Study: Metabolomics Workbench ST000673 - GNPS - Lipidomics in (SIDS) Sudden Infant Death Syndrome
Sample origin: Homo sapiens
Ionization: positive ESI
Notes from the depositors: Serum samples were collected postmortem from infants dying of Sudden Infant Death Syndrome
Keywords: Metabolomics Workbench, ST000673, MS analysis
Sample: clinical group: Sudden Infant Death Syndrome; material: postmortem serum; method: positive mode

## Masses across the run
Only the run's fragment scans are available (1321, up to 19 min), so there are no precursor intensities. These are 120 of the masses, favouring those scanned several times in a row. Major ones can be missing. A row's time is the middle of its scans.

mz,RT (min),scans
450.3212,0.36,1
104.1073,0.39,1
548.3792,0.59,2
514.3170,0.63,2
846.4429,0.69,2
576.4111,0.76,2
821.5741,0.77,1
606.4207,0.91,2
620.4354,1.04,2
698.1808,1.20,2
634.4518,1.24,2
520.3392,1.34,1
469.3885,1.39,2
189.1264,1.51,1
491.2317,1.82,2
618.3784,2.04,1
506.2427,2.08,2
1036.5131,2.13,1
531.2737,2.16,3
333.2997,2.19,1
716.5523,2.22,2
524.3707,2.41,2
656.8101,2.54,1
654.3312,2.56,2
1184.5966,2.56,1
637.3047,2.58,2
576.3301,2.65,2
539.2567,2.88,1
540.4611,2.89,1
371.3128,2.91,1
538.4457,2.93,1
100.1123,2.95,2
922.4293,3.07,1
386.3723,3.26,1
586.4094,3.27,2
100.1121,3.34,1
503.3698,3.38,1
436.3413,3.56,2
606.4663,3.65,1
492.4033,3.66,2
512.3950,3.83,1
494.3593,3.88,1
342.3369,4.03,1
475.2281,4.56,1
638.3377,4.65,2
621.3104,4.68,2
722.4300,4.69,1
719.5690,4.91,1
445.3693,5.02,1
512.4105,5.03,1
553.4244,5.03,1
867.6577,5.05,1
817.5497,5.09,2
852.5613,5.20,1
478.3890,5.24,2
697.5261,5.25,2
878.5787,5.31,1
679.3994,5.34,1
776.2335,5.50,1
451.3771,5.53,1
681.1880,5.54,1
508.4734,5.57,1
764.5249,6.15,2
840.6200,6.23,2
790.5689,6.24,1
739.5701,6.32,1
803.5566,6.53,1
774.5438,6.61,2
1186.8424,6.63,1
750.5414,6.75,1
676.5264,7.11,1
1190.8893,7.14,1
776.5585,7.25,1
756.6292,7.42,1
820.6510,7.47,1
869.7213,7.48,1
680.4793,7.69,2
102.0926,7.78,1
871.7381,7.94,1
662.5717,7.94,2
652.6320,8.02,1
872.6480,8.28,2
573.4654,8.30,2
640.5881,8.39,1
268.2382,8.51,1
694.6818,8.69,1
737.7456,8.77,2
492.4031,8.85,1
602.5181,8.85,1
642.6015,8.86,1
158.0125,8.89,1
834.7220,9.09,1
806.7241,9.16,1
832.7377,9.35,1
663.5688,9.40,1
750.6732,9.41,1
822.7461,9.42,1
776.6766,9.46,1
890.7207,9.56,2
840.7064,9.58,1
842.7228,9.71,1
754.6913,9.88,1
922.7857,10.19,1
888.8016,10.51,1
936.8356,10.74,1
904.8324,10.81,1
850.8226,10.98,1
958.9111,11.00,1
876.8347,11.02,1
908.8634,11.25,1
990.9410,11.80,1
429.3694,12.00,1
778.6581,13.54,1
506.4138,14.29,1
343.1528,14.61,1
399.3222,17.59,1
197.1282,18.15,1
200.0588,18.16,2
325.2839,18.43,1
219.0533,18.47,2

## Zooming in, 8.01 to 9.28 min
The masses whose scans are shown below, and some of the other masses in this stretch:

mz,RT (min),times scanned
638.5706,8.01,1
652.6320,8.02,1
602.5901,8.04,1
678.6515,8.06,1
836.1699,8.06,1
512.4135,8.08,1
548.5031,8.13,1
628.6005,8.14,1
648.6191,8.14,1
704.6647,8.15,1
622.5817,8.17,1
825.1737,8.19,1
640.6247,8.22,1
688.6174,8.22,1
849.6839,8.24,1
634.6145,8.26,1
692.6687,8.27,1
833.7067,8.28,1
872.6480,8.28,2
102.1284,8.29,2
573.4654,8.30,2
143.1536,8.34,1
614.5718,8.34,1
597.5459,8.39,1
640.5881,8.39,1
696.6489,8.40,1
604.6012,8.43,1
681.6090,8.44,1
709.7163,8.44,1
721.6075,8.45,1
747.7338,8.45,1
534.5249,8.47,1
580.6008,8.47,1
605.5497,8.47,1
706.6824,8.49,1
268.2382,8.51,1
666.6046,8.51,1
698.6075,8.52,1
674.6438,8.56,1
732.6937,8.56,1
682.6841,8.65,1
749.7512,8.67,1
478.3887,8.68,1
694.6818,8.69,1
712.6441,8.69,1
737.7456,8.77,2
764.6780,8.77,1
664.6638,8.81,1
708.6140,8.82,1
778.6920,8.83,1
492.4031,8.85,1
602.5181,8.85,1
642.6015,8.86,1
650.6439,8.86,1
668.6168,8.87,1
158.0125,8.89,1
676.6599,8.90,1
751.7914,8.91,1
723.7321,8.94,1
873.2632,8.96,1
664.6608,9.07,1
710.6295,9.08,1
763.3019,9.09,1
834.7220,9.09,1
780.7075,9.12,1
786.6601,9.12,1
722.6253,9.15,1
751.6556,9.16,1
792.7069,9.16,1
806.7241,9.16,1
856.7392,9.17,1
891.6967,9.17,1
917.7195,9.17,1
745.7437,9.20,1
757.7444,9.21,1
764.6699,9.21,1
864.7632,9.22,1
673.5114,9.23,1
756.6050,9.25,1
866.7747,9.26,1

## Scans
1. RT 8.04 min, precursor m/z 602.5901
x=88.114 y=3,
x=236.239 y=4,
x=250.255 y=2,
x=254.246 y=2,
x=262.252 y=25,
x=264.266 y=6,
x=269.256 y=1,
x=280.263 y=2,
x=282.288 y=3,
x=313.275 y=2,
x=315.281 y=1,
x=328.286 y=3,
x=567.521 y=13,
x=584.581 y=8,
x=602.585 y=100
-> Tentative composition C40H76NO2+. A better scan would help confirm this.

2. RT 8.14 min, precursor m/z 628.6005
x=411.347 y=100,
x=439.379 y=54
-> Tentative composition C42H78NO2+. A better scan would help confirm this. Some main peaks are unassigned, so the spectrum may be mixed.

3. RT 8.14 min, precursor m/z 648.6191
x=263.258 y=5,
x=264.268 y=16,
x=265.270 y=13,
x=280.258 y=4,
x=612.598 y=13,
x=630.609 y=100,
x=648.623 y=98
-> Tentative composition C42H80NO3+. The selected precursor is its M+2 isotope peak.

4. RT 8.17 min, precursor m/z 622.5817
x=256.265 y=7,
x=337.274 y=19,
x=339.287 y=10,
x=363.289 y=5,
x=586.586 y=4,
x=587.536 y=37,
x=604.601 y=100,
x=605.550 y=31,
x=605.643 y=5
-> The ion is C39H76NO4+.

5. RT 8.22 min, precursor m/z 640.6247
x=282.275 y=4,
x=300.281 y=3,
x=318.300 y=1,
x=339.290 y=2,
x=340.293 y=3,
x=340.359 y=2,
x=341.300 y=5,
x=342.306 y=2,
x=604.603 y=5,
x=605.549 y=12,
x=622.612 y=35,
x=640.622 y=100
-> A weak lead: Cer 40:0;O3, C40H81NO4, [M+H]+. Confidence 0.65.
Peaks: m/z 640.622 C40H82NO4+ precursor; m/z 622.612 C40H80NO3+; m/z 604.603 C40H78NO2+; m/z 340.359 C22H46NO+; m/z 339.290 C21H39O3+; m/z 318.300 C18H40NO3+

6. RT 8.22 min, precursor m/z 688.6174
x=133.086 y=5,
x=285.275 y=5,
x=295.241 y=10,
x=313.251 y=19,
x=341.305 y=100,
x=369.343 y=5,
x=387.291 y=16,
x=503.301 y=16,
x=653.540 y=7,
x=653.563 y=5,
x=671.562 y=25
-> Tentative composition C42H83NNaO4+. Another ion of the same compound would help confirm this. Confidence 0.61.
Peaks: m/z 341.305 C21H41O3+

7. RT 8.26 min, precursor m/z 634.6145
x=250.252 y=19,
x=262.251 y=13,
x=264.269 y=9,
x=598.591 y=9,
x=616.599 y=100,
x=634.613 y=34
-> The ion is C41H80NO3+.

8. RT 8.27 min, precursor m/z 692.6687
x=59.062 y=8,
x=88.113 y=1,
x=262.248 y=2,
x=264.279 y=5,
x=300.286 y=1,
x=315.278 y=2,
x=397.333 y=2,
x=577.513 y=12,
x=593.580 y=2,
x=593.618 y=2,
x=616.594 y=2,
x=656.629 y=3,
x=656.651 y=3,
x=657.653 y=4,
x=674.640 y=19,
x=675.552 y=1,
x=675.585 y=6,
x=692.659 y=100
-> Reads as inorganic or metal-containing ion. Confidence 0.65.

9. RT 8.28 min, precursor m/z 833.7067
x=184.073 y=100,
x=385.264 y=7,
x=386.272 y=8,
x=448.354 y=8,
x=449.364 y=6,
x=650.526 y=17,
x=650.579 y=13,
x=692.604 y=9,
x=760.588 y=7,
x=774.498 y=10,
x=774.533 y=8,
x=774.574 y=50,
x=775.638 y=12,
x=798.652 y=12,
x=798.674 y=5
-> Ion C47H98N2O7P+, likely [M+H]+ of C47H97N2O7P; structure open. Confidence 0.85.
Peaks: m/z 798.674 C47H93NO6P+; m/z 448.354 C24H51NO4P+; m/z 184.073 C5H15NO4P+

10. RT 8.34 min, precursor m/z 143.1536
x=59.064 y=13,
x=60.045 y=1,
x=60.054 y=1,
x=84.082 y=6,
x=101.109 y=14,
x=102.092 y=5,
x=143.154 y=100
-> Tentative composition C8H19N2+. The call may need more than this one scan.

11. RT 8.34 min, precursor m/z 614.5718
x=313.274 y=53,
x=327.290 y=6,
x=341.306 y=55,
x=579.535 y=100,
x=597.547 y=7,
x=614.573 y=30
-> Fragments are those of a diacylglycerol. Mass fits DG 16:0_18:0, C37H72O5, as [M+NH4]+. The spectrum gives chain length, not branching or attachment site.
Peaks: m/z 614.573 C37H76NO5+ precursor; m/z 597.547 C37H73O5+; m/z 579.535 C37H71O4+; m/z 341.306 C21H41O3+; m/z 327.290 C20H39O3+; m/z 313.274 C19H37O3+

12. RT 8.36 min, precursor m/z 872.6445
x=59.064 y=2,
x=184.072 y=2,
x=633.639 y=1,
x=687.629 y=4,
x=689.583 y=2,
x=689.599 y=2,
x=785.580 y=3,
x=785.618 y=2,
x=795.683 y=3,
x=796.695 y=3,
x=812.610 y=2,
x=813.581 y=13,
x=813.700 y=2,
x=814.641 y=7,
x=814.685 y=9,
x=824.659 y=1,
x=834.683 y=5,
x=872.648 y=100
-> Probably PC O-42:5, C50H92NO7P, as [M+Na]+. A better scan would help confirm this. Confidence 0.88.
Peaks: m/z 872.648 C50H92NNaO7P+ precursor; m/z 814.641 C48H90NNaO5P+; m/z 813.581 C47H83NaO7P+; m/z 812.610 C48H86NaO6P+•

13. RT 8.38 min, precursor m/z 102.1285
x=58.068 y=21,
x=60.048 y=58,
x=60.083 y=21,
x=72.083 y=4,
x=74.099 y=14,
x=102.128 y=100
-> Tentative composition C6H16N+.

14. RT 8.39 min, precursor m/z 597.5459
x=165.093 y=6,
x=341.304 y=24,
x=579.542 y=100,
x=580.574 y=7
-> Elutes with scan 11, and the two masses fit one molecule, C37H72O5, as [M+NH4]+ there and [M+H]+ here. That would make the ion C37H73O5+.

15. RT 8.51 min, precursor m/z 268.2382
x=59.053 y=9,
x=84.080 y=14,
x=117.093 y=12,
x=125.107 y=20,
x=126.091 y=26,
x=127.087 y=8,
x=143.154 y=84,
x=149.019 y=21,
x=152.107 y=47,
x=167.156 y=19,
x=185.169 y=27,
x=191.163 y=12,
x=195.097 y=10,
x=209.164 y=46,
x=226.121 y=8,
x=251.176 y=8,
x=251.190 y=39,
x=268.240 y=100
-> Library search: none. Formula candidates: C15H30N3O+ 0.48. Losses from the precursor: C3H9N to 209.164. Small ions: 152.107 C9H14NO+, 143.154 C8H19N2+, 127.087 C6H11N2O+, 125.107 C7H13N2+, 84.080 C5H10N+.

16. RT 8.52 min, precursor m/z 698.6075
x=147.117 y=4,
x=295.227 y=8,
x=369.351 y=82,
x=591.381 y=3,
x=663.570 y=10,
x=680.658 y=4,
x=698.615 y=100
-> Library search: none. Formula candidates: C40H80N3O6+ 0.12. Losses from the precursor: H2O + NH3 to 663.570.

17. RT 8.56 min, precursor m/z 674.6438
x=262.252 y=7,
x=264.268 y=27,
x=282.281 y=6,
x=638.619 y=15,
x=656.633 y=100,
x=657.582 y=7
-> A weak lead: Cer 44:3;O2, C44H83NO3, [M+H]+. Confidence 0.53.
Peaks: m/z 656.633 C44H82NO2+; m/z 638.619 C44H80NO+; m/z 264.268 C18H34N+; m/z 262.252 C18H32N+

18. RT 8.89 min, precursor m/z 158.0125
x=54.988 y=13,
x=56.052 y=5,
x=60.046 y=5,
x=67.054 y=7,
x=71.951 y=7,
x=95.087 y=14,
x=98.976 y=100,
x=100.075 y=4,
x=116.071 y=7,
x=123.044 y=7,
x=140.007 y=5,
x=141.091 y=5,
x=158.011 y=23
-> Reads as inorganic or metal-containing ion. Confidence 0.80.

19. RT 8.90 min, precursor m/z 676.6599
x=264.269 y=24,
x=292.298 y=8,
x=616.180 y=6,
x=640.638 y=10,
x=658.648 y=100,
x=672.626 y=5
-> A weak lead: Cer 44:2;O2, C44H85NO3, [M+H]+. Confidence 0.58.
Peaks: m/z 658.648 C44H84NO2+; m/z 640.638 C44H82NO+; m/z 292.298 C20H38N+; m/z 264.269 C18H34N+

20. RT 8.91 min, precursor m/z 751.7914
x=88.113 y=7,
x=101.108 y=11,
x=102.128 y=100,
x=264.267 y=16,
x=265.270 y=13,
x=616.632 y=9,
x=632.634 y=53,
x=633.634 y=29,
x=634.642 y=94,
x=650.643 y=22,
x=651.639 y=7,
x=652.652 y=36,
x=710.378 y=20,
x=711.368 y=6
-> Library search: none. No formula scored well. Small ions: 102.128 C6H16N+, 101.108 C5H13N2+.

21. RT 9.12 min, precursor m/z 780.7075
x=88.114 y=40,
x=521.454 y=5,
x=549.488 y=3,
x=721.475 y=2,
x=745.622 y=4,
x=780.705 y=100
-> The ion is C48H94NO6+. A better scan would help confirm this.

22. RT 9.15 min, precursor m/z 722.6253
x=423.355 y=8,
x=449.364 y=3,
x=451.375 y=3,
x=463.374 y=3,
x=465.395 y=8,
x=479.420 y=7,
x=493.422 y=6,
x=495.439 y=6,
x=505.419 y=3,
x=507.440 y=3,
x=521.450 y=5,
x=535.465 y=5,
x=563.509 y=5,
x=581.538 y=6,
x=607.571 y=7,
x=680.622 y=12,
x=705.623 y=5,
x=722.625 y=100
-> Tentative composition C44H84NO6+. Confidence 0.59.
Peaks: m/z 722.625 C44H84NO6+ precursor; m/z 705.623 C44H83NO5+•; m/z 680.622 C42H82NO5+; m/z 607.571 C42H73NO+•; m/z 507.440 C32H59O4+; m/z 495.439 C31H59O4+; m/z 465.395 C29H53O4+; m/z 451.375 C28H51O4+; m/z 449.364 C28H49O4+

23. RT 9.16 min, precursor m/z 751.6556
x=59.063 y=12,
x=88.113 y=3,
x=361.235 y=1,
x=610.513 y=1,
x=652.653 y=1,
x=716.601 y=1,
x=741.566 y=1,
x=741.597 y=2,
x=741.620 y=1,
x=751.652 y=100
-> Tentative composition C45H87N2O6+. Another ion of the same compound would help confirm this.

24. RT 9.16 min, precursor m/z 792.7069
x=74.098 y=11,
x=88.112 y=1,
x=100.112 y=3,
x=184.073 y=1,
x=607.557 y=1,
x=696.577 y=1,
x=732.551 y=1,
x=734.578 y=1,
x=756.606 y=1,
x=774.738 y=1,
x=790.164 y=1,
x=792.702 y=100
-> Tentative composition C49H94NO6+. A better scan would help confirm this.

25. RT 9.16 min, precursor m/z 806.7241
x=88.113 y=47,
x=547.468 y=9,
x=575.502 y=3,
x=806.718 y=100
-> The ion is C50H96NO6+. A better scan would help confirm this.

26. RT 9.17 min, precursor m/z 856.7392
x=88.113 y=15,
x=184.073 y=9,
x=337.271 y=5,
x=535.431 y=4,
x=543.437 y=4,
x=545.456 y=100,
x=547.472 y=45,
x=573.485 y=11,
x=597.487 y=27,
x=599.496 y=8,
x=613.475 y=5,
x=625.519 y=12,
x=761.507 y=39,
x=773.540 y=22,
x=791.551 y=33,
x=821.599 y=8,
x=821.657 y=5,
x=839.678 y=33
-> Tentative composition C54H98NO6+. Confidence 0.60.
Peaks: m/z 625.519 C41H69O4+; m/z 597.487 C39H65O4+; m/z 573.485 C37H65O4+; m/z 547.472 C35H63O4+; m/z 545.456 C35H61O4+

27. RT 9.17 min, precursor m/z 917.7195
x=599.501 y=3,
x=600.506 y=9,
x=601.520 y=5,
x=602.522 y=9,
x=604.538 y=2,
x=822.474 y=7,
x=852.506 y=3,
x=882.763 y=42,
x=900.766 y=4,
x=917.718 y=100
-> The ion is C57H98NaO7+. Another ion of the same compound would help confirm this.

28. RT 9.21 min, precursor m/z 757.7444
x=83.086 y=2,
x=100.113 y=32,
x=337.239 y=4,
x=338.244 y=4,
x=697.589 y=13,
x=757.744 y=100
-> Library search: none. No formula scored well. Small ions: 100.113 C6H14N+, 83.086 C6H11+.

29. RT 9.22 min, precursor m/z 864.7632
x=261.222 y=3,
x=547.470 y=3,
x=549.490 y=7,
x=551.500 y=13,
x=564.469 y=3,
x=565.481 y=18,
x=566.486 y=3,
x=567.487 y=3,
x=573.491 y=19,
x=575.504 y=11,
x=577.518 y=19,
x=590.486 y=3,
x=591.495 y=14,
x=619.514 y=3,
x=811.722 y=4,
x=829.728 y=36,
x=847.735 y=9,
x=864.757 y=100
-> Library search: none. No formula scored well. Losses from the precursor: NH3 to 847.735, H2O + NH3 to 829.728.

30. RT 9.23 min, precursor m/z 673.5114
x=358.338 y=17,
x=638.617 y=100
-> Reads as inorganic or metal-containing ion. Confidence 0.80.

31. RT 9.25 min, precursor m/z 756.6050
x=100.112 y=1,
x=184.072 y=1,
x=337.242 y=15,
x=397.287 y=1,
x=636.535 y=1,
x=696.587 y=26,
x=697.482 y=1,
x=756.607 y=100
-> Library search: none. Formula candidates: C47H83NO4P+ 0.11. Losses from the precursor: C2H4O2 to 696.587.

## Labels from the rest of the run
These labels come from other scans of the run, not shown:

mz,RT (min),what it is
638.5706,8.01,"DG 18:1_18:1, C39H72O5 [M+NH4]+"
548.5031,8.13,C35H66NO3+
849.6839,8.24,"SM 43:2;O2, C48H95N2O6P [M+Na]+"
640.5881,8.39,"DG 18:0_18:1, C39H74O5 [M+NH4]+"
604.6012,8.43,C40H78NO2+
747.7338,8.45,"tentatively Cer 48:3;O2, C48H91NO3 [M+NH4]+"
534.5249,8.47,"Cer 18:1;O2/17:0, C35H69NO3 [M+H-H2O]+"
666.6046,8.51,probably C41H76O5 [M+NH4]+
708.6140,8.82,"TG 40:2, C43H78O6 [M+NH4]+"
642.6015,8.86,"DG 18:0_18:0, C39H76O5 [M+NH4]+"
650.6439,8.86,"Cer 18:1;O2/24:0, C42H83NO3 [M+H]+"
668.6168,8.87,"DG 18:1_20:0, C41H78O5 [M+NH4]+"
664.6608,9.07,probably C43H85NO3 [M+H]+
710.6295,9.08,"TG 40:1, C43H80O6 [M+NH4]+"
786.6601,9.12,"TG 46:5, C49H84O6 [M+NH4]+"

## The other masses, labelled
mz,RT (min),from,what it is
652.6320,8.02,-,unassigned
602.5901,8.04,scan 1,tentatively C40H76NO2+
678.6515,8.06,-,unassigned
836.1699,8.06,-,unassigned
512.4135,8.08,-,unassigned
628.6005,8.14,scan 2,tentatively C42H78NO2+ (the spectrum may be mixed)
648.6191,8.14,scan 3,perhaps an isotope peak of C42H80NO3+
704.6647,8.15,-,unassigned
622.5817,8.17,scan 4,probably C39H76NO4+
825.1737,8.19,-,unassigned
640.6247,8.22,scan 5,"tentatively Cer 40:0;O3, C40H81NO4 [M+H]+"
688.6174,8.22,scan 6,tentatively C42H83NNaO4+
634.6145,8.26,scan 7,probably C41H80NO3+
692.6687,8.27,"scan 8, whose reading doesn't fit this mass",unassigned
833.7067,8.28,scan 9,probably C47H97N2O7P [M+H]+
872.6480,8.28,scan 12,"likely PC O-42:5, C50H92NO7P [M+Na]+"
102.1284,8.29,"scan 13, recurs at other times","tentatively C6H16N+ (perhaps background, or a peak's tail)"
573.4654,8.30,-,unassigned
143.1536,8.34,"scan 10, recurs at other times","tentatively C8H19N2+ (perhaps background, or a peak's tail)"
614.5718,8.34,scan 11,"DG 16:0_18:0, C37H72O5 [M+NH4]+"
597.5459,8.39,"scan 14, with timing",probably [M+H]+ of the molecule that gives 614.5718 (DG 16:0_18:0)
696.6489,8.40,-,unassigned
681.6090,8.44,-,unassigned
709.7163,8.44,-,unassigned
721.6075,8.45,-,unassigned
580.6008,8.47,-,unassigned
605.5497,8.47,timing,probably [M+H-H2O]+ of the molecule that gives 640.5881 (DG 18:0_18:1)
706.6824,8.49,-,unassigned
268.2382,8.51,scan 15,unassigned
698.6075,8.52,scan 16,unassigned
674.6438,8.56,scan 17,"tentatively Cer 44:3;O2, C44H83NO3 [M+H]+"
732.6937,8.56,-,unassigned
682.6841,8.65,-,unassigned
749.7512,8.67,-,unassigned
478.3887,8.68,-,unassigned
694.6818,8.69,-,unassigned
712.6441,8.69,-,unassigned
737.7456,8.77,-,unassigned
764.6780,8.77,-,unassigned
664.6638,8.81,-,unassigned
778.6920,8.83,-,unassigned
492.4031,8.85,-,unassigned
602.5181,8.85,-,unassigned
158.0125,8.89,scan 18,probably an inorganic or metal-containing ion
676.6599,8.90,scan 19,"tentatively Cer 44:2;O2, C44H85NO3 [M+H]+"
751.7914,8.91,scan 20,unassigned
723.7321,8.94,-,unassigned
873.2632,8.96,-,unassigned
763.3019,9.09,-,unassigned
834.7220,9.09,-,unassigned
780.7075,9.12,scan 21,probably C48H94NO6+
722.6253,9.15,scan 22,tentatively C44H84NO6+
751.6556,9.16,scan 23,tentatively C45H87N2O6+
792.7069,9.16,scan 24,tentatively C49H94NO6+
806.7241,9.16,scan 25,probably C50H96NO6+
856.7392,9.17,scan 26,tentatively C54H98NO6+
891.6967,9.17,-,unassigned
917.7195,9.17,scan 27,probably C57H98NaO7+
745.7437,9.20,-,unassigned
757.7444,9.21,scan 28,unassigned
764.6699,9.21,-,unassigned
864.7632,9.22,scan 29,unassigned
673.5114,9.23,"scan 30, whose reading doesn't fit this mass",unassigned
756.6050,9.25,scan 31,unassigned
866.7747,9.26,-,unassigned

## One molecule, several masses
- At 8.34 min, 2 masses probably come from one molecule, DG 16:0_18:0 (C37H72O5): 614.5718 [M+NH4]+ and 597.5459 [M+H]+.
- At 8.39 min, 2 masses probably come from one molecule, DG 18:0_18:1 (C39H74O5): 640.5881 [M+NH4]+ and 605.5497 [M+H-H2O]+.